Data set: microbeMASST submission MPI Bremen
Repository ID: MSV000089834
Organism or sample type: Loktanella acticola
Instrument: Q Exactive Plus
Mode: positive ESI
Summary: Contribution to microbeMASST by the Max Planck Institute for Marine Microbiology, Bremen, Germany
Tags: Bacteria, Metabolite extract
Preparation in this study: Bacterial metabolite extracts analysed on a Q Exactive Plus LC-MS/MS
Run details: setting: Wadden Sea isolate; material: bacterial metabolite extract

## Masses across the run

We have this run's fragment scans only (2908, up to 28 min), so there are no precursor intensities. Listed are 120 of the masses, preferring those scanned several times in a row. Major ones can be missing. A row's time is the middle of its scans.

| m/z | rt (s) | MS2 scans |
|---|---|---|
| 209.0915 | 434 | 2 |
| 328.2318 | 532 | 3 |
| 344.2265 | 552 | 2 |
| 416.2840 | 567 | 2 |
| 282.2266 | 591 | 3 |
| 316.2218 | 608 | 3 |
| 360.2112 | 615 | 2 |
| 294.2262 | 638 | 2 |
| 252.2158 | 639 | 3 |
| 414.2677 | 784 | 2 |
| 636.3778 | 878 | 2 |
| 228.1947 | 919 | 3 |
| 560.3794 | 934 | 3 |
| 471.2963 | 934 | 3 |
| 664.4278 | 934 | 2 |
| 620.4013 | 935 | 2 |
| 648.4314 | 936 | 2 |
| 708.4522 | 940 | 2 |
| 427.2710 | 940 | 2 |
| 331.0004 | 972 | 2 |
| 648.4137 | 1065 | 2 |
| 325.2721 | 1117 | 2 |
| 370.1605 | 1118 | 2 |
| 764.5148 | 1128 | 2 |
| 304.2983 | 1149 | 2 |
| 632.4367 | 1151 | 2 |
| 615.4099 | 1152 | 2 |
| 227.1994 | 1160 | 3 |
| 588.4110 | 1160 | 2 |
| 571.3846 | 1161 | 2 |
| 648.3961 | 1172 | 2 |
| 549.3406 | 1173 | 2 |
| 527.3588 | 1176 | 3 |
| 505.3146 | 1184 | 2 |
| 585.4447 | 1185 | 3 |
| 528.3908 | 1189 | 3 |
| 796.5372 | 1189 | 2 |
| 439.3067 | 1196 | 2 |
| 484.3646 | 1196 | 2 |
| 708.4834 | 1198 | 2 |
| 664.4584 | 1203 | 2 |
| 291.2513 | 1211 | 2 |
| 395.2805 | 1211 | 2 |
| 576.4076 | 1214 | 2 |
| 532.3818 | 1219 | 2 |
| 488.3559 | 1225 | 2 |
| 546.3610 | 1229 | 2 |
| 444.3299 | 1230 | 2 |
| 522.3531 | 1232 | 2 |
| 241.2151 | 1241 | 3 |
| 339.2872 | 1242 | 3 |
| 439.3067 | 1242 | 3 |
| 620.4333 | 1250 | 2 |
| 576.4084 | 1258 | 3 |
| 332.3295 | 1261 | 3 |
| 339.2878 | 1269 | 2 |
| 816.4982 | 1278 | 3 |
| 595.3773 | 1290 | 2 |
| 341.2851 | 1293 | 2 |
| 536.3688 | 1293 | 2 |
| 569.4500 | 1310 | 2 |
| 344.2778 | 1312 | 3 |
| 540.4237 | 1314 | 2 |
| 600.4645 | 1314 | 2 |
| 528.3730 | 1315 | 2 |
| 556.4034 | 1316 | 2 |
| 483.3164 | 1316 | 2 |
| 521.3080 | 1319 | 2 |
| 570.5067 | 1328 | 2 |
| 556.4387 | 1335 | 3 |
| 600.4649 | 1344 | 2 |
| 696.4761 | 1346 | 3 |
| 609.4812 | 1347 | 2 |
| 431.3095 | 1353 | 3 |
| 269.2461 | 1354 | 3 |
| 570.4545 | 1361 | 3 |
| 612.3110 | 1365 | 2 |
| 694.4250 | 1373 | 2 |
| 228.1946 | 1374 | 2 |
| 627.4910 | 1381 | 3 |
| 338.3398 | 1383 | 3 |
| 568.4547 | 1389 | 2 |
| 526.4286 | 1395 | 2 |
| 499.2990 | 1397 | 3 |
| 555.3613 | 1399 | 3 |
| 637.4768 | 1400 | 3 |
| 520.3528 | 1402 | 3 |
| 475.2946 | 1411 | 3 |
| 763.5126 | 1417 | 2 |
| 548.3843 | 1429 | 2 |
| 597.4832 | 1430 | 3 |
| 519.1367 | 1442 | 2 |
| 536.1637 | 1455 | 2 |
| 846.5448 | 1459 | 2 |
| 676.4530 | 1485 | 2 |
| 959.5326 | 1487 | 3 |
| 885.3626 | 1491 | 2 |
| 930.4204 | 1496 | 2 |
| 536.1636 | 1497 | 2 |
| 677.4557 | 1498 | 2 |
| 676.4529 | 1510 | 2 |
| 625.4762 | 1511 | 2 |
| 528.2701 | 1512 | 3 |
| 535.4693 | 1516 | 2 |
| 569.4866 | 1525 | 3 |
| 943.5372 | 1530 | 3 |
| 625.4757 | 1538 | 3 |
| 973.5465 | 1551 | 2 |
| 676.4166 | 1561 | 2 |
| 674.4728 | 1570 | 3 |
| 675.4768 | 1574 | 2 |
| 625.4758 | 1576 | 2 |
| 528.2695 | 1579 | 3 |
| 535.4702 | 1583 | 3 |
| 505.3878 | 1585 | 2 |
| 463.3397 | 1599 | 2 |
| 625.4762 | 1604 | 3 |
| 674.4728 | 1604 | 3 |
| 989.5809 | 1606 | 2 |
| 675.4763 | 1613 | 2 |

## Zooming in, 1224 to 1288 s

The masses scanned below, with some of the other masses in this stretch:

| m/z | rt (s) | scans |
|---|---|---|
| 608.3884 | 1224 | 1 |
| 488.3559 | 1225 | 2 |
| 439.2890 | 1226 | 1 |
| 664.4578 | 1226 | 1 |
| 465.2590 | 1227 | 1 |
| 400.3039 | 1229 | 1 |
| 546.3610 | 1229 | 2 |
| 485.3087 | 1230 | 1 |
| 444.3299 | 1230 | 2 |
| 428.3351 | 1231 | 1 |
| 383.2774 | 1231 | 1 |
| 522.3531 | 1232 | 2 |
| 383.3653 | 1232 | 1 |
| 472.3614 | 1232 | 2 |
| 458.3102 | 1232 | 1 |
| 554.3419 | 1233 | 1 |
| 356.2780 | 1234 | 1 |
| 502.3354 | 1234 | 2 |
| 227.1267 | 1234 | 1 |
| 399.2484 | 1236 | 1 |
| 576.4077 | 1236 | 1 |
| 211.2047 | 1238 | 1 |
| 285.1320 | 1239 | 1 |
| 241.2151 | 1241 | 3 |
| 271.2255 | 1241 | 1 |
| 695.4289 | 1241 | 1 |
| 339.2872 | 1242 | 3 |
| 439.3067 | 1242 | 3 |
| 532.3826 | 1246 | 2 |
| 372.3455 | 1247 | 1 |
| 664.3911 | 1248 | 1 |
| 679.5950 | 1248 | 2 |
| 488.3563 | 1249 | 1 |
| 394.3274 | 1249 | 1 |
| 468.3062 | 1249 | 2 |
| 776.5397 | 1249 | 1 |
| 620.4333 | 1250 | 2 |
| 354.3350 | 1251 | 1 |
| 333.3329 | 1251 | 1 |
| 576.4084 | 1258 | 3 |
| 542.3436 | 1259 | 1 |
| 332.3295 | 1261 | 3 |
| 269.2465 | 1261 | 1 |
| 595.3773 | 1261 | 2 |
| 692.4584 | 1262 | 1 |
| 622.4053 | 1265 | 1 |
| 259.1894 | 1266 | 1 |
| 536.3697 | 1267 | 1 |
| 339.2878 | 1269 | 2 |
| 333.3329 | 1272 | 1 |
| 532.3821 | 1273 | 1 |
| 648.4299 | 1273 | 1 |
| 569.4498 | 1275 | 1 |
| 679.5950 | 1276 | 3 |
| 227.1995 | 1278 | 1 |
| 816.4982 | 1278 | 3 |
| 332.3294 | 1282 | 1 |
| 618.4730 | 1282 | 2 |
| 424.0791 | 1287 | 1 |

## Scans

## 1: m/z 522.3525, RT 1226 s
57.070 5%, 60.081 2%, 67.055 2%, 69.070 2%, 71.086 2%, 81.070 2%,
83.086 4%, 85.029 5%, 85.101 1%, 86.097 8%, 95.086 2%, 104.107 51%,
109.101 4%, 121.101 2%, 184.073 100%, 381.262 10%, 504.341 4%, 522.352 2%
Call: Peaks explained: 184.073 C5H15NO4P+, 104.107 C5H14NO+, 86.097 C5H12N+, 85.029 C4H5O2+. LPC 18:1, C26H52NO7P, [M+H]+; lysophosphatidylcholine by its class-specific fragments.

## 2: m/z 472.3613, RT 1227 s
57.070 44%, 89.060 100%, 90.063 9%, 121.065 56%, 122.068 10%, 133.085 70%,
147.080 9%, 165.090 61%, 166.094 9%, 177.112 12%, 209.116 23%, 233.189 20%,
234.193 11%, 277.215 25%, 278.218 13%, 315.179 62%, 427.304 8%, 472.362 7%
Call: Peaks explained: 315.179 C16H27O6+, 165.090 C10H13O2+, 121.065 C8H9O+. Ion C26H50NO6+, likely [M+NH4]+ of C26H46O6; structure open.
Possible structures for C26H46O6 [M+NH4]+ (probability):
CCOCCOCCOCCOCCOCCOc1ccc(C(C)(C)CC(C)(C)C)cc1 50%
other 50%

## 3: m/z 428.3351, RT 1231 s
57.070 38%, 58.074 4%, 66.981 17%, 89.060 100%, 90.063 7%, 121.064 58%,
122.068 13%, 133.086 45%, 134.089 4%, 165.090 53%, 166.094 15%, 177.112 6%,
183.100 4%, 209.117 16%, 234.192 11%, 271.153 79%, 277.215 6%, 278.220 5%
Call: Assigned product ions: 271.153 C14H23O5+, 121.064 C8H9O+. Ion C24H46NO5+, likely [M+NH4]+ of C24H42O5; structure open. Class: Benzene and substituted derivatives.
Possible structures for C24H42O5 [M+NH4]+ (probability):
CCOCCOCCOCCOCCOc1ccc(C(C)(C)CC(C)(C)C)cc1 16%
other 84%

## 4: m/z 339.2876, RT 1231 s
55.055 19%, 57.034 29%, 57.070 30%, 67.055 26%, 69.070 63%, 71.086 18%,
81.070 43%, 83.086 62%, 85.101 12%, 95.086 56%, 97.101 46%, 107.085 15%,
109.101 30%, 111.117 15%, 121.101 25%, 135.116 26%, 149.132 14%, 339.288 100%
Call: Composition C21H39O3+; not identified further. Class: Glycerolipids. May be an in-source fragment.

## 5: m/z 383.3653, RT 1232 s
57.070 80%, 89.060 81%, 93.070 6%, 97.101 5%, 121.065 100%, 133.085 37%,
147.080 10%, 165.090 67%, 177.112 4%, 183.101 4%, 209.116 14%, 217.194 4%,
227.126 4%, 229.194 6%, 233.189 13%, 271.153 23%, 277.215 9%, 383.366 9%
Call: Composition C28H47+; not identified further. This scan alone may not settle the call. Some main peaks are unassigned, so the spectrum may be mixed.

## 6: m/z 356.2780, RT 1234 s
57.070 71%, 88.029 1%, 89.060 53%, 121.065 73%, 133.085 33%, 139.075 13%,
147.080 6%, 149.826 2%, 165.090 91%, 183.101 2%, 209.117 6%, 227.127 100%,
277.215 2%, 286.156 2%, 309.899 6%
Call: Composition C20H38NO4+; not identified further. Class: Benzene and substituted derivatives.

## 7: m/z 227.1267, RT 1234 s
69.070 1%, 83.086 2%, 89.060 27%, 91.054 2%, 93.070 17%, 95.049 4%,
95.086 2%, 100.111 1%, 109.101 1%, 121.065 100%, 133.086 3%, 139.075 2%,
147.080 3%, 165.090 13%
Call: Fragments: 165.090 C10H13O2+, 121.065 C8H9O+, 93.070 C7H9+, 89.060 C4H9O2+. Tentative composition C12H19O4+.

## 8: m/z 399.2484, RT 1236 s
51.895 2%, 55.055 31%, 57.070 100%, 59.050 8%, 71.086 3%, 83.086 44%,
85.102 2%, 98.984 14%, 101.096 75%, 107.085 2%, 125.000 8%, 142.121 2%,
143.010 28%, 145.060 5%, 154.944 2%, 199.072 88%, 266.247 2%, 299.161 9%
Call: Fragment formulas: 199.072 C6H16O5P+, 101.096 C6H13O+, 57.070 C4H9+. Level 2: Tri(butoxyethyl)phosphate | C18H39O7P | [M+H]+ | CCCCOCCOP(=O)(OCCOCCCC)OCCOCCCC. (Organic phosphoric acids and derivatives)

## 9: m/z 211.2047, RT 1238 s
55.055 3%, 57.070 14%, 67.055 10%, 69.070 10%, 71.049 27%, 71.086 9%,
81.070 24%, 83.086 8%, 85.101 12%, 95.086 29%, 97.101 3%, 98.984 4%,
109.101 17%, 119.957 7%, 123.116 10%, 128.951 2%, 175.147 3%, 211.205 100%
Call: Fragment formulas: 109.101 C8H13+, 95.086 C7H11+, 81.070 C6H9+, 71.049 C4H7O+. Composition C14H27O+; not identified further.

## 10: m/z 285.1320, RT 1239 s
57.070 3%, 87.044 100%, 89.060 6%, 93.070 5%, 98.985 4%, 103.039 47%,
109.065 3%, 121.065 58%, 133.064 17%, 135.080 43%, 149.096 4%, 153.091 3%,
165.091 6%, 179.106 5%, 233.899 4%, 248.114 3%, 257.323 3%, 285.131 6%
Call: Assigned ions: 135.080 C9H11O+, 121.065 C8H9O+, 103.039 C4H7O3+, 87.044 C4H7O2+. Ion C14H21O6+, likely [M+H]+ of C14H20O6; structure open.

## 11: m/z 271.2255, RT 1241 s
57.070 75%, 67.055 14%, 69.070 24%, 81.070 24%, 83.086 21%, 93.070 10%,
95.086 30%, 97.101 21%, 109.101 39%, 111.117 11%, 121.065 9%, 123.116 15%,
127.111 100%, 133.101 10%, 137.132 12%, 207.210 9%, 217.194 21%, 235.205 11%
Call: Assigned product ions: 127.111 C8H15O+, 109.101 C8H13+, 95.086 C7H11+, 81.070 C6H9+, 69.070 C5H9+, 57.070 C4H9+. Composition C16H31O3+; not identified further.

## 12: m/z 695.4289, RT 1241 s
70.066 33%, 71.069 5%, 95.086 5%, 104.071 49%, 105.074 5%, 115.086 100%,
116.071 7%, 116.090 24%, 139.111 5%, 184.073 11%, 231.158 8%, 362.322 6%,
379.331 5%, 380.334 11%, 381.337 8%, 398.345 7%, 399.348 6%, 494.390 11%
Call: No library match. No confident formula. Fragments with one fitting formula: 116.071 C5H10NO2+, 115.086 C5H11N2O+, 104.071 C4H10NO2+, 70.066 C4H8N+. Often a marker: 70.066 (proline immonium); isomers are possible.

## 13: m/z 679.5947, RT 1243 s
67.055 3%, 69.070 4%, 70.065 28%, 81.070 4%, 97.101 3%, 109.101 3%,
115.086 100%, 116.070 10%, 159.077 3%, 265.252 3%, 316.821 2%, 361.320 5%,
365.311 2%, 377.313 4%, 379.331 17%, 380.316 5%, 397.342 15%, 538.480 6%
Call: Ion C41H79N2O5+, likely [M+H]+ of C41H78N2O5; structure open. Class: Carboxylic acids and derivatives.
Possible structures for C41H78N2O5 [M+H]+ (probability):
CCCCCCCCC=CCCCCCCCC(=O)OC(CCCCCCCCCCCCCCC)CC(=O)NC(CCCN)C(=O)O (in silico) 13%
CCCCCCCCC=CCCCCCCCC(=O)OC(CCCCCCCCC)CCCCCCCC(=O)NC(CCCN)C(=O)O 6%
CCCCCCCCC=CCCCCCCCC(=O)OC(CCCCCC)CCCCCCCCCCC(=O)NC(CCCN)C(=O)O (in silico) 3%
other 78%

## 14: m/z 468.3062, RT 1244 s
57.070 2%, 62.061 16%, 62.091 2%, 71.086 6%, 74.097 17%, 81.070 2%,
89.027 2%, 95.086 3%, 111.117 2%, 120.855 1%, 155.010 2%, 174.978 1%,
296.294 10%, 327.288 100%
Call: Fragments: 327.288 C20H39O3+, 74.097 C4H12N+, 62.061 C2H8NO+. LPE 17:0, C22H46NO7P, [M+H]+; lysophosphatidylethanolamine by its class-specific fragments.

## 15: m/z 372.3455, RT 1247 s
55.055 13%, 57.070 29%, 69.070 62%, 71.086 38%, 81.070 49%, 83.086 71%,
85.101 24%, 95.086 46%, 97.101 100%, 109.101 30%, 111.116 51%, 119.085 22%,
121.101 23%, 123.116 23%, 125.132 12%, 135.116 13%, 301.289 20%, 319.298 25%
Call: Assigned ions: 111.116 C8H15+, 97.101 C7H13+, 83.086 C6H11+, 69.070 C5H9+. Composition C22H46NO3+; not identified further.

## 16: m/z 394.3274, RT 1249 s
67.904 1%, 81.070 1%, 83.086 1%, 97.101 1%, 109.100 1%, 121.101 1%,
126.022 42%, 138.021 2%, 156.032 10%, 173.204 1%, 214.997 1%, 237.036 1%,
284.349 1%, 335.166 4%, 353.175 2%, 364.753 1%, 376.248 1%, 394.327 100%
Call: Composition C22H45NNaO3+; not identified further. This ion alone may not settle the call.

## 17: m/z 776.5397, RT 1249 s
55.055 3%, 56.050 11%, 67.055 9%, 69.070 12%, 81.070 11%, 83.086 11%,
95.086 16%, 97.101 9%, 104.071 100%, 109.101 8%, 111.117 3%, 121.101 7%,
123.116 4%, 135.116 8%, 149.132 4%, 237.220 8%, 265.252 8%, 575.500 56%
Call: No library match. No confident formula. Fragments with one fitting formula: 104.071 C4H10NO2+, 95.086 C7H11+, 81.070 C6H9+, 69.070 C5H9+, 56.050 C3H6N+.

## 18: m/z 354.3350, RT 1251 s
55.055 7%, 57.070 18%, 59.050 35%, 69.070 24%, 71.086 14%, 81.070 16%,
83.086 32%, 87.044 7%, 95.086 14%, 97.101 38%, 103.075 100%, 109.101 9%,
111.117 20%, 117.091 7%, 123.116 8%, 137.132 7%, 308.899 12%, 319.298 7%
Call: Fragment formulas: 103.075 C5H11O2+, 97.101 C7H13+. Composition C22H44NO2+; not identified further.

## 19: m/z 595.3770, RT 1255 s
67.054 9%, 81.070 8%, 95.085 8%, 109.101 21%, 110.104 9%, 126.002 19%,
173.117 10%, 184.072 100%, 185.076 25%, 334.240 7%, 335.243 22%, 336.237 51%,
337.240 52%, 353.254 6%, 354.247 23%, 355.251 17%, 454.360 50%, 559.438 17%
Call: Composition C29H57NO9P+; not identified further. What was isolated is the M+1 isotope of that ion.

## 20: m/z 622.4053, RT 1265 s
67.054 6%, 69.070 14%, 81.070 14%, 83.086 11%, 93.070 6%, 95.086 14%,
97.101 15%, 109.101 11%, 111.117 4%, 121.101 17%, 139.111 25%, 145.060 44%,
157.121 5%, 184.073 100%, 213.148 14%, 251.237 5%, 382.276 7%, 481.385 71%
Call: Fragment formulas: 184.073 C5H15NO4P+, 139.111 C9H15O+, 121.101 C9H13+, 97.101 C7H13+. Composition C31H61NO9P+; not identified further. Class: Glycerophospholipids.

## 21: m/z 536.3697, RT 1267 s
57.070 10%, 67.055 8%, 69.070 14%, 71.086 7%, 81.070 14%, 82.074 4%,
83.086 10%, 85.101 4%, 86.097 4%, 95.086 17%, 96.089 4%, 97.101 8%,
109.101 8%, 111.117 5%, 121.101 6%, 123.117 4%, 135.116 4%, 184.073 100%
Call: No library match. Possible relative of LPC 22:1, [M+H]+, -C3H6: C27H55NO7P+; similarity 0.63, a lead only. Tentative formulas, best first: C34H50NO4+, score 0.32; C27H55NO7P+, score 0.14. Fragments with one fitting formula: 95.086 C7H11+, 83.086 C6H11+, 81.070 C6H9+, 69.070 C5H9+, 67.055 C5H7+.

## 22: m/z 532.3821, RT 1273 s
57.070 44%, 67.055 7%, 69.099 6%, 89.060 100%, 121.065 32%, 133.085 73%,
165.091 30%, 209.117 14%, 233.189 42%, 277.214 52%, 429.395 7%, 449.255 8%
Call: Peaks explained: 233.189 C16H25O+, 121.065 C8H9O+, 57.070 C4H9+. Likely CC(C)(C)CC(C)(C)c1ccc(OCCOCCOCCOCCOCCOCCOCCO)cc1 (C28H50O8, [M+NH4]+). Class: Benzene and substituted derivatives.
Possible structures for C28H50O8 [M+NH4]+ (probability):
CC(C)(C)CC(C)(C)c1ccc(OCCOCCOCCOCCOCCOCCOCCO)cc1 77%
other 23%

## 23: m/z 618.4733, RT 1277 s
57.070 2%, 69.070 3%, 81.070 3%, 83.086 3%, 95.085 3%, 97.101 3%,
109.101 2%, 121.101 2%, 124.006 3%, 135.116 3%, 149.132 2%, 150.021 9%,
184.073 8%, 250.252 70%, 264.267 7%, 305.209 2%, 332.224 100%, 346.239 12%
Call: Fragment formulas: 332.224 C17H34NO3S+, 250.252 C17H32N+, 150.021 C4H8NO3S+. Ion C34H68NO6S+, likely [M+H]+ of C34H67NO6S; structure open. Class: Fatty Acyls.
Possible structures for C34H67NO6S [M+H]+ (probability):
Flavocristamide A, CC(C)CCCCCCCCCC=CC(O)C(CS(=O)(=O)O)NC(=O)CC(O)CCCCCCCCCCCC(C)C 44%
CCCCCCCCCCCCC=CC(O)C(CS(=O)(=O)O)NC(=O)C(O)CCCCCCCCCCCCCCC 3%
other 53%

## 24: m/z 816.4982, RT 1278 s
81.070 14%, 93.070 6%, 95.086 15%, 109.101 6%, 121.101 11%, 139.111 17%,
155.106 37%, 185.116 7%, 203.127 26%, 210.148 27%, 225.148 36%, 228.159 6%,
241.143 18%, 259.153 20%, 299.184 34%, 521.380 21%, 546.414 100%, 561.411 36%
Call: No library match. No confident formula. Fragments with one fitting formula: 139.111 C9H15O+, 121.101 C9H13+, 109.101 C8H13+, 95.086 C7H11+, 81.070 C6H9+.

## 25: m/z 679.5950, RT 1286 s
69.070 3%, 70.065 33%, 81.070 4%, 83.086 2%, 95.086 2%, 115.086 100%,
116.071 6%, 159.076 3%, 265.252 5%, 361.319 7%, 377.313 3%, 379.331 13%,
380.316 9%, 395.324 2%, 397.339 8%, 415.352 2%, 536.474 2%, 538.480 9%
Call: Assigned product ions: 380.316 C23H42NO3+, 379.331 C23H43N2O2+, 265.252 C18H33O+, 116.071 C5H10NO2+, 115.086 C5H11N2O+, 70.065 C4H8N+. Ion C41H79N2O5+, likely [M+H]+ of C41H78N2O5; structure open. Class: Carboxylic acids and derivatives.
Possible structures for C41H78N2O5 [M+H]+ (probability):
CCCCCCCCC=CCCCCCCCC(=O)OC(CCCCCCCCCCCCCCC)CC(=O)NC(CCCN)C(=O)O (in silico) 13%
CCCCCCCCC=CCCCCCCCC(=O)OC(CCCCCCCCC)CCCCCCCC(=O)NC(CCCN)C(=O)O 6%
CCCCCCCCC=CCCCCCCCC(=O)OC(CCCCCC)CCCCCCCCCCC(=O)NC(CCCN)C(=O)O (in silico) 3%
other 78%

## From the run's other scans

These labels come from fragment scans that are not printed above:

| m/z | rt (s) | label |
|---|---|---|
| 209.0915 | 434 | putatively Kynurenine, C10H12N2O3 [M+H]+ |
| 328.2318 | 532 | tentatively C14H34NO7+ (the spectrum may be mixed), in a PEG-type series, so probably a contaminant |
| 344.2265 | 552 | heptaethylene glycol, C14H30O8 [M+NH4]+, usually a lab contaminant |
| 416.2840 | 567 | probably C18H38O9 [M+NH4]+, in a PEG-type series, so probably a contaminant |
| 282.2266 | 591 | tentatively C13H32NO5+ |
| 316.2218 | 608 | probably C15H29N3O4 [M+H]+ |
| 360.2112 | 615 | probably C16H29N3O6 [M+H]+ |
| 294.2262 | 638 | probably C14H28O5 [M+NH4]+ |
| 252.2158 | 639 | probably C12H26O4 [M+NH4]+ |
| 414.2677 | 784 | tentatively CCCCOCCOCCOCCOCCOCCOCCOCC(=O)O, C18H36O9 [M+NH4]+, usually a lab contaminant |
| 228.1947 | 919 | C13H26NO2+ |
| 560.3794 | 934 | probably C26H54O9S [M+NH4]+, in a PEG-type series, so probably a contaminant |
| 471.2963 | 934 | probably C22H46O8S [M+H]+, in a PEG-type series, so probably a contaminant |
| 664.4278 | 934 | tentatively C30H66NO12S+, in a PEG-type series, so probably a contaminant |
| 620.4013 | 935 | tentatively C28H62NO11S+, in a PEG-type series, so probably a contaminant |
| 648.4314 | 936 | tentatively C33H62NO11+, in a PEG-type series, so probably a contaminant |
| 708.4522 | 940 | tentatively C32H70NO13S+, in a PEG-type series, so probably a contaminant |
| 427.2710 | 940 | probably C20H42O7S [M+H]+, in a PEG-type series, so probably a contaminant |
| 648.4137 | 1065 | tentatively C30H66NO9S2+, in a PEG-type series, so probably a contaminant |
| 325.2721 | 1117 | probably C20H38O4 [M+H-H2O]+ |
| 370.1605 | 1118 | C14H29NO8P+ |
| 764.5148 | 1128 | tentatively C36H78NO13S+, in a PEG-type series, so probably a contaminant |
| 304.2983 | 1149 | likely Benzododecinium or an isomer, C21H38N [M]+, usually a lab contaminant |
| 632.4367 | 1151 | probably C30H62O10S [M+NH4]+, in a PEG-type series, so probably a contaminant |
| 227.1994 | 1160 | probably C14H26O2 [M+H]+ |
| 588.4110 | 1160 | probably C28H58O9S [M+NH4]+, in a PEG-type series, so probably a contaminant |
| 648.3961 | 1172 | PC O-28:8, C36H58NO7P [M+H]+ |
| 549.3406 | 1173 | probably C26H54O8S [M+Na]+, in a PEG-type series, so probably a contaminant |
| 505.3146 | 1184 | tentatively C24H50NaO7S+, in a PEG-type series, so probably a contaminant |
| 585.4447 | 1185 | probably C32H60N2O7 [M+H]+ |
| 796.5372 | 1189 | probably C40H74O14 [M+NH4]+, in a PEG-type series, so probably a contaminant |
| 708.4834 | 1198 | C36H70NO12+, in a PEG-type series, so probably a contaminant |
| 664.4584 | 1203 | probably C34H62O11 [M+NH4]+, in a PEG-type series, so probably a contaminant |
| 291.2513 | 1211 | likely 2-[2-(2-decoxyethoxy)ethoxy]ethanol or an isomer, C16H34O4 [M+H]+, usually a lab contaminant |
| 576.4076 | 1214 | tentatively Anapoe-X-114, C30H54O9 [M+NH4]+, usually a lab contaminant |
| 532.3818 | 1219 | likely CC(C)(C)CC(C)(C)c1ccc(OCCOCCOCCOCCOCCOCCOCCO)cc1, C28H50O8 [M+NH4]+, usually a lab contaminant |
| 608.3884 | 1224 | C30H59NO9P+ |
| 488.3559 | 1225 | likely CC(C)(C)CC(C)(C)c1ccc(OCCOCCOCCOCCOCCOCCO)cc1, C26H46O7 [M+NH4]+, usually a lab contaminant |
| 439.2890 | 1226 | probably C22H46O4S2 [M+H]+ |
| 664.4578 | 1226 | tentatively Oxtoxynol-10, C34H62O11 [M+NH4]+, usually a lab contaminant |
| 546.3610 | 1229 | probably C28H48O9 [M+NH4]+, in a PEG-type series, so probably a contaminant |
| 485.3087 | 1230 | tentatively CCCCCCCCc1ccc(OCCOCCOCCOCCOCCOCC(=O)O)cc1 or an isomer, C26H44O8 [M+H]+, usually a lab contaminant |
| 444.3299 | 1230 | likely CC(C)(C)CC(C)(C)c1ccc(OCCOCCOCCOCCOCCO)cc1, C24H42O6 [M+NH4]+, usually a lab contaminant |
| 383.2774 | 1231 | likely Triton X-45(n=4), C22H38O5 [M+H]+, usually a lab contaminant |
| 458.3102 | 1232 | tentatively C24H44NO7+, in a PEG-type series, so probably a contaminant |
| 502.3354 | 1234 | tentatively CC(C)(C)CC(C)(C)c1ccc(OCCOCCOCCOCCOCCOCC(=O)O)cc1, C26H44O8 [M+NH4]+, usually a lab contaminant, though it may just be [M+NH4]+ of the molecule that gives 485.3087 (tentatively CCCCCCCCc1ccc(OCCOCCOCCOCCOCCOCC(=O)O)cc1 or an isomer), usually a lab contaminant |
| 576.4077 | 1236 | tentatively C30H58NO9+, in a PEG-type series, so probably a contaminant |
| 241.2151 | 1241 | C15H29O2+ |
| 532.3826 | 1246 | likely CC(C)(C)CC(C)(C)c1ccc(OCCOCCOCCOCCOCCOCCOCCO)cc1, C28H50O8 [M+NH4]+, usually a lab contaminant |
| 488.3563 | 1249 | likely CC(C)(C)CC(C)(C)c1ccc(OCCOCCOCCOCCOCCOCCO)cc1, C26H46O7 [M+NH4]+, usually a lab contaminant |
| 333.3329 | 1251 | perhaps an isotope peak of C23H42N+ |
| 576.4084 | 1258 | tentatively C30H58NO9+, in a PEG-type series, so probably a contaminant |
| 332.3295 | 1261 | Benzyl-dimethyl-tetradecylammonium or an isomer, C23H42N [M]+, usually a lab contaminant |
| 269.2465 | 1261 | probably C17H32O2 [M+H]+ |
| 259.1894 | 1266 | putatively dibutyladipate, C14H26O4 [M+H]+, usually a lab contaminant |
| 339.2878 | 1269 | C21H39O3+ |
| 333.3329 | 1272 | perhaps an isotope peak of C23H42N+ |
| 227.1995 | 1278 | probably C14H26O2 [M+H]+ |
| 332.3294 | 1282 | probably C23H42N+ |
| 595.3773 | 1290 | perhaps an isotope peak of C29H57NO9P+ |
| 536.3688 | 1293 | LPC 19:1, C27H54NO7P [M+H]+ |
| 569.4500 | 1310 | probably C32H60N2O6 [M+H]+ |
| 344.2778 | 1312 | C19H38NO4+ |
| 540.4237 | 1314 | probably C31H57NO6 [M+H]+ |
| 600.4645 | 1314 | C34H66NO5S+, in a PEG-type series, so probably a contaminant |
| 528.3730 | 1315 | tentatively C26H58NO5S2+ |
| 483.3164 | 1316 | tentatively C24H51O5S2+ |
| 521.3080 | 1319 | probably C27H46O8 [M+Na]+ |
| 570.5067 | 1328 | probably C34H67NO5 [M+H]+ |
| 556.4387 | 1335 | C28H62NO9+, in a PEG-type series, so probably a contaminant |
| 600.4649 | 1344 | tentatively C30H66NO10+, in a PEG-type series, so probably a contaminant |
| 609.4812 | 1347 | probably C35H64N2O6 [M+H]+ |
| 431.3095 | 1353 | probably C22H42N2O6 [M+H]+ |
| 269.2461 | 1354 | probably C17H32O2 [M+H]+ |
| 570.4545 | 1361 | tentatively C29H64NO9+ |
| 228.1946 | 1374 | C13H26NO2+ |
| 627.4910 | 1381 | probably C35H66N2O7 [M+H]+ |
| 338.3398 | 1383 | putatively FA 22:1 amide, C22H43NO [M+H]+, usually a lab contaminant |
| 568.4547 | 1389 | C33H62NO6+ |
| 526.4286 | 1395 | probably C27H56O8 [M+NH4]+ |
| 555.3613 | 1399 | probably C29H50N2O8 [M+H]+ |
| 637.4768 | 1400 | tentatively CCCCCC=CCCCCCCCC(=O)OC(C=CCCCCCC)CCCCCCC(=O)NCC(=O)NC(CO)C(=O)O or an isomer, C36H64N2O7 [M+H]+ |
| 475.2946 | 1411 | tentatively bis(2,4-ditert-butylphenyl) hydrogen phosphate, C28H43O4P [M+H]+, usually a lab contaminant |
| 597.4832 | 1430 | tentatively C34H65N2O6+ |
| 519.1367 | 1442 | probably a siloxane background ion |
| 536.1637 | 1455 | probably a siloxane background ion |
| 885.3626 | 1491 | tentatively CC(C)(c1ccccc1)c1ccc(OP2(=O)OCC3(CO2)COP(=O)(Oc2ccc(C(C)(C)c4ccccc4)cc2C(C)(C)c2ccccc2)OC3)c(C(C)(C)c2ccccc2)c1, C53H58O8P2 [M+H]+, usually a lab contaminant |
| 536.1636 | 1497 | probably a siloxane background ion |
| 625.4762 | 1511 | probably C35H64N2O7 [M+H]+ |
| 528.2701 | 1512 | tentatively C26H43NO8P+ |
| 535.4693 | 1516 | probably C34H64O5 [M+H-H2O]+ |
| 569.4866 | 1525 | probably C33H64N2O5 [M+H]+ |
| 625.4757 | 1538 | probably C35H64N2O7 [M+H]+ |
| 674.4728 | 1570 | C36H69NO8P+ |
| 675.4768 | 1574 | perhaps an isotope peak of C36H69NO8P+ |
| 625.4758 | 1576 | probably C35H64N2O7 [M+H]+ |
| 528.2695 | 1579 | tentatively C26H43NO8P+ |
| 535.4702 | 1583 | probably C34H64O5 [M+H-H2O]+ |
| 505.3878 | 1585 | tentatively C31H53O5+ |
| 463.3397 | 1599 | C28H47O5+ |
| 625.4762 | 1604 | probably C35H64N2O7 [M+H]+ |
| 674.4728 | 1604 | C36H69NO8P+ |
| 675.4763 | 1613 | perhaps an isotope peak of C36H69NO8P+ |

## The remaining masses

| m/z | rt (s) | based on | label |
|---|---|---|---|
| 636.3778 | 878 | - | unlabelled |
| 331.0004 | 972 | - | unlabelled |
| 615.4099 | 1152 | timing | probably [M+H]+ of the molecule that gives 632.4367 (C30H62O10S), in a PEG-type series, so probably a contaminant |
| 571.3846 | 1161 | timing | probably [M+H]+ of the molecule that gives 588.4110 (C28H58O9S), in a PEG-type series, so probably a contaminant |
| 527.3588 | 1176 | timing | probably [M+H]+ of the molecule that gives 549.3406 (C26H54O8S), in a PEG-type series, so probably a contaminant |
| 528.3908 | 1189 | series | likely an ethoxylated polymer, one of a series with steps of C2H4O |
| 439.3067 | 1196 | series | likely an ethoxylated polymer, one of a series with steps of C2H4O |
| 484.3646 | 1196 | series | likely an ethoxylated polymer, one of a series with steps of C2H4O |
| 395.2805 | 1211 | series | likely an ethoxylated polymer, one of a series with steps of C2H4O |
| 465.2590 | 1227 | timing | probably [M+K]+ of the molecule that gives 444.3299 (likely CC(C)(C)CC(C)(C)c1ccc(OCCOCCOCCOCCOCCO)cc1), usually a lab contaminant |
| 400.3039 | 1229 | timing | probably [M+NH4]+ of the molecule that gives 383.2774 (likely Triton X-45(n=4)), usually a lab contaminant |
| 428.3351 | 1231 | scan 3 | probably C24H42O5 [M+NH4]+, in a PEG-type series, so probably a contaminant |
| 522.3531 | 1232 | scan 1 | LPC 18:1, C26H52NO7P [M+H]+ |
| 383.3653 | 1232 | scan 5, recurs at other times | probably C28H47+ (the spectrum may be mixed) (perhaps background, or a peak's tail) |
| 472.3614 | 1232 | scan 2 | probably C26H46O6 [M+NH4]+, in a PEG-type series, so probably a contaminant |
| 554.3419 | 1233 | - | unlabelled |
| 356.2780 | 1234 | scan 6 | C20H38NO4+, in a PEG-type series, so probably a contaminant |
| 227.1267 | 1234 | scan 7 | tentatively C12H19O4+ |
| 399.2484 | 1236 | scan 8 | putatively Tri(butoxyethyl)phosphate, C18H39O7P [M+H]+, usually a lab contaminant |
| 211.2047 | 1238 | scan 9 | C14H27O+ |
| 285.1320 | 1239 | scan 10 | probably C14H20O6 [M+H]+ |
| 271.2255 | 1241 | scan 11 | C16H31O3+ |
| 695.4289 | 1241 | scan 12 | unlabelled |
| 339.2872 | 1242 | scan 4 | C21H39O3+ |
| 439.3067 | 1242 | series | likely an ethoxylated polymer, one of a series with steps of C2H4O |
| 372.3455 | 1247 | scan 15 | C22H46NO3+ |
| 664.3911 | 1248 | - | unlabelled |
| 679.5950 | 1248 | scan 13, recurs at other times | probably C41H78N2O5 [M+H]+ (perhaps background, or a peak's tail) |
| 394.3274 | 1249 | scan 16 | probably C22H45NNaO3+ |
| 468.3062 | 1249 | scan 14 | LPE 17:0, C22H46NO7P [M+H]+ |
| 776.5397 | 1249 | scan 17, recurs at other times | unlabelled (perhaps background, or a peak's tail) |
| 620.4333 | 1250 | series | likely an ethoxylated polymer, one of a series with steps of C2H4O |
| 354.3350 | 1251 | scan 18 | C22H44NO2+ |
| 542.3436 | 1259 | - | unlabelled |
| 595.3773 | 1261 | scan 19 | perhaps an isotope peak of C29H57NO9P+ |
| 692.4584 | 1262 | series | likely an ethoxylated polymer, one of a series with steps of C2H4O |
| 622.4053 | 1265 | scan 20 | C31H61NO9P+ |
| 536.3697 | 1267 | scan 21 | unlabelled |
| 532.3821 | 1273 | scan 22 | likely CC(C)(C)CC(C)(C)c1ccc(OCCOCCOCCOCCOCCOCCOCCO)cc1, C28H50O8 [M+NH4]+, usually a lab contaminant |
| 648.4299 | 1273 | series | likely an ethoxylated polymer, one of a series with steps of C2H4O |
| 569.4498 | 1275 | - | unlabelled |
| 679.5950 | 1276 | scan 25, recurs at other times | probably C41H78N2O5 [M+H]+ (perhaps background, or a peak's tail) |
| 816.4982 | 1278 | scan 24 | unlabelled |
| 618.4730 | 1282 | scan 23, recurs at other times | probably C34H67NO6S [M+H]+ (perhaps background, or a peak's tail) |
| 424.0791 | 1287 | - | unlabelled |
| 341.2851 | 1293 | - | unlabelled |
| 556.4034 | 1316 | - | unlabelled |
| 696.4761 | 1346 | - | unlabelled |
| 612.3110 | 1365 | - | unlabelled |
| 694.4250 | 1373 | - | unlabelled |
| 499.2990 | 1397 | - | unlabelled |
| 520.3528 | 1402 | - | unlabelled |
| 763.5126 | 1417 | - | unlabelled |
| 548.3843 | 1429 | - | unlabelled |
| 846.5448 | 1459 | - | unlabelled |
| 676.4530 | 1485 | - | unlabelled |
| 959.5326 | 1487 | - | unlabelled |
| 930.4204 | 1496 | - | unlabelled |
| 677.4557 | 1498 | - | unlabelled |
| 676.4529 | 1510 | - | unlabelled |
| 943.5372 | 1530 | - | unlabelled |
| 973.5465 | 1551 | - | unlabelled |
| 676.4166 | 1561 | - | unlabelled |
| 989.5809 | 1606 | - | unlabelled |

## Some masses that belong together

- At 1151 s, 2 masses probably come from one molecule, C30H62O10S, in a PEG-type series, so probably a contaminant: 632.4367 [M+NH4]+ and 615.4099 [M+H]+.
- At 1160 s, 2 masses probably come from one molecule, C28H58O9S, in a PEG-type series, so probably a contaminant: 588.4110 [M+NH4]+ and 571.3846 [M+H]+.
- At 1173 s, 2 masses probably come from one molecule, C26H54O8S, in a PEG-type series, so probably a contaminant: 549.3406 [M+Na]+ and 527.3588 [M+H]+.
- At 1230 s, 2 masses probably come from one molecule, likely CC(C)(C)CC(C)(C)c1ccc(OCCOCCOCCOCCOCCO)cc1 (C24H42O6), usually a lab contaminant: 444.3299 [M+NH4]+ and 465.2590 [M+K]+.
- At 1231 s, 2 masses probably come from one molecule, likely Triton X-45(n=4) (C22H38O5), usually a lab contaminant: 383.2774 [M+H]+ and 400.3039 [M+NH4]+.